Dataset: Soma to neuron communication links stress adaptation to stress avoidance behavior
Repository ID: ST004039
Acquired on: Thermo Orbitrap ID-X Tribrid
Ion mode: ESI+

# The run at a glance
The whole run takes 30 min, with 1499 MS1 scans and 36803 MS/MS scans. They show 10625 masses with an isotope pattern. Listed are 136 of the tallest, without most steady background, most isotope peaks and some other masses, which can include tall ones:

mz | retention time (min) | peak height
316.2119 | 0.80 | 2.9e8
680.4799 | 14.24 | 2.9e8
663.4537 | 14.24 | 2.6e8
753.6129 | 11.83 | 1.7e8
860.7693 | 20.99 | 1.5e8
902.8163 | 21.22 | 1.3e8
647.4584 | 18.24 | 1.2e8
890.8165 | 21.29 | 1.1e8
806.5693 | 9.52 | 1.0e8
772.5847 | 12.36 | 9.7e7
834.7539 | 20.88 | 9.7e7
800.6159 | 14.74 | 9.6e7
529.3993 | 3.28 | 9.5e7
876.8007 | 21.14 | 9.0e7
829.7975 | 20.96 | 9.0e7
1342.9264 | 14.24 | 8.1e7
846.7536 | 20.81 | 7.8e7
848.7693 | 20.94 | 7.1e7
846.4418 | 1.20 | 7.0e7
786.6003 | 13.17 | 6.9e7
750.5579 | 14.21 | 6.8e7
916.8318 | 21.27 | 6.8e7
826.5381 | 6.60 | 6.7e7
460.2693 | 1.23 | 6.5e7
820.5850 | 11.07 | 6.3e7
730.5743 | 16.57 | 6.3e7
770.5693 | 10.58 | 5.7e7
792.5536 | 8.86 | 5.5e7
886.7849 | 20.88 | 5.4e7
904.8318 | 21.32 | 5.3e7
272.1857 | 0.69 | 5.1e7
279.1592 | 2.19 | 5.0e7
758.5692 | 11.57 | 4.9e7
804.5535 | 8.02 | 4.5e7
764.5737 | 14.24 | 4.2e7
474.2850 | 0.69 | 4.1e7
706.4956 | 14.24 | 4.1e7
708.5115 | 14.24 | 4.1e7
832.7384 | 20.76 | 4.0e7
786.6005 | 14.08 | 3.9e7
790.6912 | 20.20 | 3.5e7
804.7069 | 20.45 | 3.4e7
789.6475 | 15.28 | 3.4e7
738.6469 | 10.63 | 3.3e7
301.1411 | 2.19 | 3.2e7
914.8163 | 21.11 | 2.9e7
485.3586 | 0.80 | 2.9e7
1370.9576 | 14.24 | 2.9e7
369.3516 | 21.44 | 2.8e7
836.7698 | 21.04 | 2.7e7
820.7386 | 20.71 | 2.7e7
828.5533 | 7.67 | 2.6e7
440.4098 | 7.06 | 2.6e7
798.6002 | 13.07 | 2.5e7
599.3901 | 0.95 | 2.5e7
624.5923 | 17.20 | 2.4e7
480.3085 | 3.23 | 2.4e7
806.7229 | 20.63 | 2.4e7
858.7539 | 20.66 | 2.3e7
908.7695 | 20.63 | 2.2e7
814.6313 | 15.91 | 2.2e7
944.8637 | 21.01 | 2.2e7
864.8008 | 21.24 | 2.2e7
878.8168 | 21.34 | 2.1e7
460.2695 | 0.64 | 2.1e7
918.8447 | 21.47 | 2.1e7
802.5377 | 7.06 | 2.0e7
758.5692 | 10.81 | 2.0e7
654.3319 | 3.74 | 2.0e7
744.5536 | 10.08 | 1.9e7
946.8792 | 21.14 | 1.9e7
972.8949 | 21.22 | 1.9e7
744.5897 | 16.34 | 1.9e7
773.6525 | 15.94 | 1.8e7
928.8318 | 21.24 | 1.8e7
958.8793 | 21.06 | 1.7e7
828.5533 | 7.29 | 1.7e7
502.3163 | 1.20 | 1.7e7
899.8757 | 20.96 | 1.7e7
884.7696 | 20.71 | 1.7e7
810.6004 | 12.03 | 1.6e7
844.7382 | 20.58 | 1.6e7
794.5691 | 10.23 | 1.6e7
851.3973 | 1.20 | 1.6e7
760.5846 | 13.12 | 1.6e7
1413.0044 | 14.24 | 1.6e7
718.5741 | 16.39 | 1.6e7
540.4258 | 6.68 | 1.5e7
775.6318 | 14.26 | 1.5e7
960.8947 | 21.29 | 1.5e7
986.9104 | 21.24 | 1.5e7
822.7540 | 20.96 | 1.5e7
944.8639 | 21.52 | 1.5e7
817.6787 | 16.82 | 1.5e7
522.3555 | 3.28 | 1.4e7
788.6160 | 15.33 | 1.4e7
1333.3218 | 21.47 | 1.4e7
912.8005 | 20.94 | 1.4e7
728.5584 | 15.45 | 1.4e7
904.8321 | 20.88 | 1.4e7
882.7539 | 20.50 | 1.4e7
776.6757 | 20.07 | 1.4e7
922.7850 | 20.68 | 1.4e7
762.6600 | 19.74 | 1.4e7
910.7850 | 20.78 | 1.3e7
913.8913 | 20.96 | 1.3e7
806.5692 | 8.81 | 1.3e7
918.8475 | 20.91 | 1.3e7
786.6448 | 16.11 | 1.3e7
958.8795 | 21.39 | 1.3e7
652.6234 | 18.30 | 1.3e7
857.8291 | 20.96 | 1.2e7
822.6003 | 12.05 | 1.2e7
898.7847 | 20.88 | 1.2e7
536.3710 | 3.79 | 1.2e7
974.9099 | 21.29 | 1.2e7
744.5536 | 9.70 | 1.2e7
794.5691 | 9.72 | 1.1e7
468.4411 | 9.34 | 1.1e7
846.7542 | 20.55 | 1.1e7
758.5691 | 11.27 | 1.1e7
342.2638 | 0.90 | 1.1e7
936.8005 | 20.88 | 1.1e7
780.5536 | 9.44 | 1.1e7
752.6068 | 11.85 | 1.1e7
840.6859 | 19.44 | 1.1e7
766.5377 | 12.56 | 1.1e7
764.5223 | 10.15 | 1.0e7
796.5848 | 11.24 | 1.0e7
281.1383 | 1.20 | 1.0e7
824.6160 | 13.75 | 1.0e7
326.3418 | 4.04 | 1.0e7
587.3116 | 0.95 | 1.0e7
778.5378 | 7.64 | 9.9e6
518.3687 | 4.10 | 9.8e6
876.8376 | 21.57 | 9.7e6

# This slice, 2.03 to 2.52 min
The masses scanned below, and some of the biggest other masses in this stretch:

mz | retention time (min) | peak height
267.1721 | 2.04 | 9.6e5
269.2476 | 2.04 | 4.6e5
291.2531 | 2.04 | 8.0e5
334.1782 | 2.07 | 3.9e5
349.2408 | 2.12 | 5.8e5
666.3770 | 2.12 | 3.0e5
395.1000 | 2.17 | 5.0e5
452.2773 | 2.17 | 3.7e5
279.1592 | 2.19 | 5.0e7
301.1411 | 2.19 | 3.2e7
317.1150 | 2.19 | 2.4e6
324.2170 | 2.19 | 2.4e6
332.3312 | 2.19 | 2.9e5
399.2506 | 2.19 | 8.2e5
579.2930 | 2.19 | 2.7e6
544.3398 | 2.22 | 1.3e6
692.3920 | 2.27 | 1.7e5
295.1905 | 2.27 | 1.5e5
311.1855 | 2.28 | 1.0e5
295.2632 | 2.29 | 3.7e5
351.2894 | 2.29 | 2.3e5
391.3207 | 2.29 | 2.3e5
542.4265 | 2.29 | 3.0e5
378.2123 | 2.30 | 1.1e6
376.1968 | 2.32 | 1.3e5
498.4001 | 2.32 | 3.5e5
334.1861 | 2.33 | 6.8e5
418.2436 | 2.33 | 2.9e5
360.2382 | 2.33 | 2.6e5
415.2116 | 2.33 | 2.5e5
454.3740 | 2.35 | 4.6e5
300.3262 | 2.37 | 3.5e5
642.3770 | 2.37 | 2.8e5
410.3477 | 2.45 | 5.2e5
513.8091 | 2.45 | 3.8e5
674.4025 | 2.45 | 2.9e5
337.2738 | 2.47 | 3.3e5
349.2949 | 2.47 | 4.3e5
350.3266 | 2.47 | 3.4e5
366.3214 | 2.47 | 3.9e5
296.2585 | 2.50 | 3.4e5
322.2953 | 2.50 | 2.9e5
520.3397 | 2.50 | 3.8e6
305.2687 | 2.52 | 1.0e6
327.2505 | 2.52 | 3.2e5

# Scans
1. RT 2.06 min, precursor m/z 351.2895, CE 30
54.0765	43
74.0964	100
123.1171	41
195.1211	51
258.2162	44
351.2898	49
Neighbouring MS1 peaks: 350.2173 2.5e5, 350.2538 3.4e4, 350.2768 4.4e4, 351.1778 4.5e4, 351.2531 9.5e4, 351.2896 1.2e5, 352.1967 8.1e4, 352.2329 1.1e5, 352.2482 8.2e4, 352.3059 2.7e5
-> Best ion formula, uncertain: C22H39O3+. A better scan would help confirm this. Much of the strong signal is not assigned to this ion. The spectrum may be mixed.

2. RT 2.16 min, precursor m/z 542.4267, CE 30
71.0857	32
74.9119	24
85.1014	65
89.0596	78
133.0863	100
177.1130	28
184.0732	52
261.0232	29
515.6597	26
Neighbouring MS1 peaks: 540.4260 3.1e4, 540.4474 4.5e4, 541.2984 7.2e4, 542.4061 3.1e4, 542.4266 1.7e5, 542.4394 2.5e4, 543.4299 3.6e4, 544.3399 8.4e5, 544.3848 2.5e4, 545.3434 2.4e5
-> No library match. Formula: undetermined. Fragments with one fitting formula: 89.0596 C4H9O2+, 85.1014 C6H13+, 71.0857 C5H11+. Often a marker: 89.0596 (polyethylene glycol unit); isomers are possible.

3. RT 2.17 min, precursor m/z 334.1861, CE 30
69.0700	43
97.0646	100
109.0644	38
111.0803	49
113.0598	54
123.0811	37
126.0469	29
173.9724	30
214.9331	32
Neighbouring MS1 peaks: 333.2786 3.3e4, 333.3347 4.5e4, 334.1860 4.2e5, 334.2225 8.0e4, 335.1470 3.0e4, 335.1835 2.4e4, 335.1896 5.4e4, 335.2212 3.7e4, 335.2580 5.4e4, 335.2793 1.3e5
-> Best ion formula, uncertain: C15H28NO7+. A better scan would help confirm this.
Peak assignments:
- m/z 126.0469 C10H6+•
- m/z 123.0811 C8H11O+
- m/z 113.0598 C6H9O2+
- m/z 111.0803 C7H11O+
- m/z 109.0644 C7H9O+
- m/z 97.0646 C6H9O+
- m/z 69.0700 C5H9+

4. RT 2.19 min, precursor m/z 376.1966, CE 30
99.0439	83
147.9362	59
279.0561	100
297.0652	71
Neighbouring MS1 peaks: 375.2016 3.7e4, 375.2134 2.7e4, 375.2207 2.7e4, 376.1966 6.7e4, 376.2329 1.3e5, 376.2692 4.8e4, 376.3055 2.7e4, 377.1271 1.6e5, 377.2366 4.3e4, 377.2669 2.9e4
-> Best ion formula, uncertain: C17H30NO8+. A better scan would help confirm this. Much of the strong signal is not assigned to this ion. The spectrum may be mixed.

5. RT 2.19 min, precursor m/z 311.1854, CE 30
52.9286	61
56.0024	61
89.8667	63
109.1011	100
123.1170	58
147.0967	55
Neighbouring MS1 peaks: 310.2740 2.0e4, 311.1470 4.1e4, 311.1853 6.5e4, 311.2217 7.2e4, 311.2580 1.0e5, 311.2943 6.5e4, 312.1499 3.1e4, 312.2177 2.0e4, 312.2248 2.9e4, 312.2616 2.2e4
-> Best ion formula, uncertain: C17H27O5+. A better scan would help confirm this. Much of the strong signal is not assigned to this ion. The spectrum may be mixed.

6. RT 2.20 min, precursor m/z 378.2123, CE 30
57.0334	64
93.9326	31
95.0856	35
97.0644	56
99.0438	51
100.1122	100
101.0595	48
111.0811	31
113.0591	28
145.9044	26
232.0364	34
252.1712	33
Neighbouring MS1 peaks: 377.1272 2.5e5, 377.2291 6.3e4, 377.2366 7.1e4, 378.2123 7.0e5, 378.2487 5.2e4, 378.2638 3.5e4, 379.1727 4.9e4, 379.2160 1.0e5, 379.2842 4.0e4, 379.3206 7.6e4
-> Composition C17H32NO8+; not identified further. A better scan would help confirm this.
Peak assignments:
- m/z 252.1712 C15H24O3+•
- m/z 113.0591 C6H9O2+
- m/z 111.0811 C7H11O+
- m/z 101.0595 C5H9O2+
- m/z 99.0438 C5H7O2+
- m/z 97.0644 C6H9O+
- m/z 95.0856 C7H11+
- m/z 57.0334 C3H5O+

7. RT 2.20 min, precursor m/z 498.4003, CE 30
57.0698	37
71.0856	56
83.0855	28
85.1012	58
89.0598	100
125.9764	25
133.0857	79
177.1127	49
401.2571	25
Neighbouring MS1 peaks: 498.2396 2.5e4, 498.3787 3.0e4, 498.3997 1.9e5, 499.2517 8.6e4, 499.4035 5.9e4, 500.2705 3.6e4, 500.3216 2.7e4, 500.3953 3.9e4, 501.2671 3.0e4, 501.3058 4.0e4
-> Tentatively CCCCCCCCCCCOCCOCCOCCOCCOCCOCCOCCO or a related isomer (C25H52O8, [M+NH4]+).
Peak assignments:
- m/z 177.1127 C8H17O4+
- m/z 133.0857 C6H13O3+
- m/z 89.0598 C4H9O2+
- m/z 85.1012 C6H13+
- m/z 83.0855 C6H11+
- m/z 71.0856 C5H11+
- m/z 57.0698 C4H9+

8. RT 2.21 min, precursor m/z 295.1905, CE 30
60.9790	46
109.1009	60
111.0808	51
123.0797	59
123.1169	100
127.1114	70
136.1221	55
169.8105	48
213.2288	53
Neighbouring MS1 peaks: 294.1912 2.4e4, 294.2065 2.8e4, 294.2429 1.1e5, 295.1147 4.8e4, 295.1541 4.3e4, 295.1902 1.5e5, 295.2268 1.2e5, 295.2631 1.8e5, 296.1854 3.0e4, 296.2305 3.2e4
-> Best ion formula, uncertain: C17H27O4+. The spectrum may be mixed.
Peak assignments:
- m/z 127.1114 C8H15O+ loss of C9H12O3
- m/z 123.1169 C9H15+ loss of C8H12O4
- m/z 123.0797 C8H11O+ loss of C9H16O3
- m/z 111.0808 C7H11O+ loss of C10H16O3
- m/z 109.1009 C8H13+ loss of C9H14O4

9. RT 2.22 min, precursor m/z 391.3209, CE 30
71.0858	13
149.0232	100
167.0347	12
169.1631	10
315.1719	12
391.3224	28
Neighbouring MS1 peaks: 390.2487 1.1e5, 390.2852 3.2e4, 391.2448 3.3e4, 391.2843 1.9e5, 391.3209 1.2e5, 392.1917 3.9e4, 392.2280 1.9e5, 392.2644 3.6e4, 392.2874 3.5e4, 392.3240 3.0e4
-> C25H43O3+; most likely C25H42O3 as [M+H]+. No structure assigned. The spectrum may be mixed.

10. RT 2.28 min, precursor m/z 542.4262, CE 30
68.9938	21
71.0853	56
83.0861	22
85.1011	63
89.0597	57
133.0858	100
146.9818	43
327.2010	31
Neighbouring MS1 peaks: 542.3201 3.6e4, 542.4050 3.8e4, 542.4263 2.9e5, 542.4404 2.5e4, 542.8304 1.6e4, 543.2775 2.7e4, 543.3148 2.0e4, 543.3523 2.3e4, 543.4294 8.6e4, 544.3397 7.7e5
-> C27H60NO9+; most likely C27H56O9 as [M+NH4]+. No structure assigned. Likely class: Organooxygen compounds.
Peak assignments:
- m/z 327.2010 C14H31O8+
- m/z 133.0858 C6H13O3+
- m/z 89.0597 C4H9O2+
- m/z 85.1011 C6H13+
- m/z 83.0861 C6H11+
- m/z 71.0853 C5H11+

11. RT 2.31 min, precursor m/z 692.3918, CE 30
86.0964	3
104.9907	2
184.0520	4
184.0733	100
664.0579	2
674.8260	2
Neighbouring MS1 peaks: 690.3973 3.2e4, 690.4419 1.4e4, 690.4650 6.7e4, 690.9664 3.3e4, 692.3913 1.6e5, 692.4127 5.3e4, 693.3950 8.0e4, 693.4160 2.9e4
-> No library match. Candidate ion formulas, none certain: C37H59NO9P+, score 0.64. Top candidate: [M+H]+ of C37H58NO9P.

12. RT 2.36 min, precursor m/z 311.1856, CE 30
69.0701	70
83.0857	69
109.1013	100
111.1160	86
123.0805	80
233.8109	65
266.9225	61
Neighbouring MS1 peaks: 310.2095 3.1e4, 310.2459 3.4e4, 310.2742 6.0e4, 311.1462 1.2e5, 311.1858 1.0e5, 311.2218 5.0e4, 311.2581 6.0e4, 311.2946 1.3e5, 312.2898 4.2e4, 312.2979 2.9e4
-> Best ion formula, uncertain: C17H27O5+. A better scan would help confirm this. The spectrum may be mixed.
Peak assignments:
- m/z 123.0805 C8H11O+ loss of C9H16O4
- m/z 111.1160 C8H15+
- m/z 109.1013 C8H13+
- m/z 83.0857 C6H11+
- m/z 69.0701 C5H9+

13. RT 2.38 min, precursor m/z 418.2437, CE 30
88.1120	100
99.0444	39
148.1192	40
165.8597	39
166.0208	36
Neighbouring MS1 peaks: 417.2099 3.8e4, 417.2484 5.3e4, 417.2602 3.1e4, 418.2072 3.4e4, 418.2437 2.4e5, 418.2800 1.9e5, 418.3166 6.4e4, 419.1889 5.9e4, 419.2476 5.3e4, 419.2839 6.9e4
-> Best ion formula, uncertain: C20H36NO8+. A better scan would help confirm this. The spectrum may be mixed.
Peak assignments:
- m/z 99.0444 C5H7O2+
- m/z 88.1120 C5H14N+

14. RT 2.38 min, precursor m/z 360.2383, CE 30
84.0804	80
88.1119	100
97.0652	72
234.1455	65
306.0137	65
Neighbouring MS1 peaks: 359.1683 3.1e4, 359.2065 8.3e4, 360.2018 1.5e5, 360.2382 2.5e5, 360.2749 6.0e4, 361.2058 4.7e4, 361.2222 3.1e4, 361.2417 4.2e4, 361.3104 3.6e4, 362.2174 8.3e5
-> Composition C18H34NO6+; not identified further. A better scan would help confirm this. The spectrum may be mixed.
Peak assignments:
- m/z 97.0652 C6H9O+
- m/z 88.1119 C5H14N+
- m/z 84.0804 C5H10N+

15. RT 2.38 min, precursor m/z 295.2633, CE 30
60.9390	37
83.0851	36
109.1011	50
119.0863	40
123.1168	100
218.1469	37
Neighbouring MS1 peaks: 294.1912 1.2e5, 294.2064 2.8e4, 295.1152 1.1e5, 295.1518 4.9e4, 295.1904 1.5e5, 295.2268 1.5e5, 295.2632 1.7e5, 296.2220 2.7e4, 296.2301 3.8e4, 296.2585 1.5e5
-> Best ion formula, uncertain: C19H35O2+. The spectrum may be mixed.
Structure candidates for C19H34O2 [M+H]+, most likely first:
- methyl (2E,4E,6S)-4,6-dimethylhexadeca-2,4-dienoate, CCCCCCCCCCC(C)C=C(C)C=CC(=O)OC (5%)
- [(10Z,12Z)-9-methylhexadeca-10,12-dienyl] acetate, CCCC=CC=CC(C)CCCCCCCCOC(C)=O (5%)
- something else (90%)
Peak assignments:
- m/z 123.1168 C9H15+ loss of C10H20O2
- m/z 119.0863 C9H11+
- m/z 109.1011 C8H13+ loss of C11H22O2
- m/z 83.0851 C6H11+

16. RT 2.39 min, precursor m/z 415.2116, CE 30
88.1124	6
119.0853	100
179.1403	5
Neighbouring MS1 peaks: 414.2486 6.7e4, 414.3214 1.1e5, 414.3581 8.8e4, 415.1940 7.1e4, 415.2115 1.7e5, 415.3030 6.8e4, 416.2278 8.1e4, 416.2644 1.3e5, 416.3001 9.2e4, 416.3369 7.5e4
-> Best ion formula, uncertain: C24H31O6+. The spectrum may be mixed.
Structure candidates, most likely first:
- Schizandrin, COc1cc2c(c(OC)c1OC)-c1c(cc(OC)c(OC)c1OC)CC(C)(O)C(C)C2 as [M+H-H2O]+ (26%)
- Dimethyldibenzylidene sorbitol, Cc1ccc(C2OC3COC(c4ccc(C)c(C)c4)OC3C(C(O)CO)O2)cc1C as [M+H]+ (5%)
- CCc1ccc(C2OC3COC(c4ccc(CC)cc4)OC3C(C(O)CO)O2)cc1 as [M+H]+ (4%)
- something else (65%)
Peak assignments:
- m/z 119.0853 C9H11+

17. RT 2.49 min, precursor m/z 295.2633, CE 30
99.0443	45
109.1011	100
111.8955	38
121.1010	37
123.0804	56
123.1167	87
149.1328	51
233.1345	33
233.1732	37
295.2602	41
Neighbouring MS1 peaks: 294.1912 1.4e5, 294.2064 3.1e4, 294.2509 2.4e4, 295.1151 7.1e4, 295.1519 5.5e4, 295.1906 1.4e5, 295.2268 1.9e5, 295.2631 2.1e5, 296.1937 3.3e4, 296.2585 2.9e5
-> Best ion formula, uncertain: C19H35O2+. The spectrum may be mixed.
Peak assignments:
- m/z 295.2602 precursor
- m/z 149.1328 C11H17+ loss of C8H18O2
- m/z 123.1167 C9H15+ loss of C10H20O2
- m/z 123.0804 C8H11O+ loss of C11H24O
- m/z 121.1010 C9H13+ loss of C10H22O2
- m/z 109.1011 C8H13+ loss of C11H22O2
- m/z 99.0443 C5H7O2+ loss of C14H28

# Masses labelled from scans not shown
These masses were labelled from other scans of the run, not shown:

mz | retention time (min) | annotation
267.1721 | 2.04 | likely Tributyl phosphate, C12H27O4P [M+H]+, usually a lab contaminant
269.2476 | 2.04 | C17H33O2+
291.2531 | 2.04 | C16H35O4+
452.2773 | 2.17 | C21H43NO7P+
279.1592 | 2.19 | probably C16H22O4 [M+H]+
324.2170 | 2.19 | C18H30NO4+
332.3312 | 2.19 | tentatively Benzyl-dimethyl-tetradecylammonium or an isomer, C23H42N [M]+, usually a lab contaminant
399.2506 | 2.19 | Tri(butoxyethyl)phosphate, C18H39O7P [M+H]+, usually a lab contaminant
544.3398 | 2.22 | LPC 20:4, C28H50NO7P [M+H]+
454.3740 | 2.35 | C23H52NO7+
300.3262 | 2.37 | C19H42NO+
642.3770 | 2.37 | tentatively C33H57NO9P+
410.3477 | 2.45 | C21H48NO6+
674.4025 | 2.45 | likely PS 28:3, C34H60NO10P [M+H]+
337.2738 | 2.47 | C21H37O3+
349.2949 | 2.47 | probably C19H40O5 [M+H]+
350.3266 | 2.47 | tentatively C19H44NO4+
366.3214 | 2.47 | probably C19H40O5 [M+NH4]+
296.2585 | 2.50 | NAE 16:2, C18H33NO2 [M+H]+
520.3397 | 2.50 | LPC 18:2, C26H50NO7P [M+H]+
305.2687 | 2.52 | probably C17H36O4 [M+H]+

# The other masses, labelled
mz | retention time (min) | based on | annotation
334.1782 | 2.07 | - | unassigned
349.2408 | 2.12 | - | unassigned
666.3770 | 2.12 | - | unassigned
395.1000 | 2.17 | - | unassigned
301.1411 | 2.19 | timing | probably [M+Na]+ of the molecule that gives 279.1592 (C16H22O4)
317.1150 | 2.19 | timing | probably [M+K]+ of the molecule that gives 279.1592 (C16H22O4)
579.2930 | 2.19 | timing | probably [2M+Na]+ of the molecule that gives 279.1592 (C16H22O4)
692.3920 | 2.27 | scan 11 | unassigned
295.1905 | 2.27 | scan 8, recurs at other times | tentatively C17H27O4+ (the spectrum may be mixed) (perhaps background, or a peak's tail)
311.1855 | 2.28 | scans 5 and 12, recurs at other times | tentatively C17H27O5+ (the spectrum may be mixed) (perhaps background, or a peak's tail)
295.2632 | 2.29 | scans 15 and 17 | tentatively C19H35O2+ (the spectrum may be mixed)
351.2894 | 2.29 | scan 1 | tentatively C22H39O3+ (the spectrum may be mixed)
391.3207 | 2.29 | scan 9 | probably C25H42O3 [M+H]+ (the spectrum may be mixed)
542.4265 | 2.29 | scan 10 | probably C27H56O9 [M+NH4]+
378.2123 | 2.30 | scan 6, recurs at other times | probably C17H32NO8+ (perhaps background, or a peak's tail)
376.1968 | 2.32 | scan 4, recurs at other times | tentatively C17H30NO8+ (the spectrum may be mixed) (perhaps background, or a peak's tail)
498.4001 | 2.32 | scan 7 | tentatively CCCCCCCCCCCOCCOCCOCCOCCOCCOCCOCCO or an isomer, C25H52O8 [M+NH4]+, usually a lab contaminant
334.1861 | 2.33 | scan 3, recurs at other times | tentatively C15H28NO7+ (perhaps background, or a peak's tail)
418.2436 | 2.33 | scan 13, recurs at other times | tentatively C20H36NO8+ (the spectrum may be mixed) (perhaps background, or a peak's tail)
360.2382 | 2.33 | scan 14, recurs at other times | probably C18H34NO6+ (the spectrum may be mixed) (perhaps background, or a peak's tail)
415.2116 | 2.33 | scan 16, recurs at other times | tentatively C24H31O6+ (the spectrum may be mixed) (perhaps background, or a peak's tail)
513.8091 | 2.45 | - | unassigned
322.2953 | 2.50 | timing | probably [M+NH4]+ of the molecule that gives 305.2687 (C17H36O4)
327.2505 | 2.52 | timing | probably [M+Na]+ of the molecule that gives 305.2687 (C17H36O4)

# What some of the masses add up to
- At 2.19 min, 4 masses probably come from one molecule, C16H22O4: 279.1592 [M+H]+, 301.1411 [M+Na]+, 317.1150 [M+K]+ and 579.2930 [2M+Na]+.
- At 2.52 min, 3 masses probably come from one molecule, C17H36O4: 305.2687 [M+H]+, 327.2505 [M+Na]+ and 322.2953 [M+NH4]+.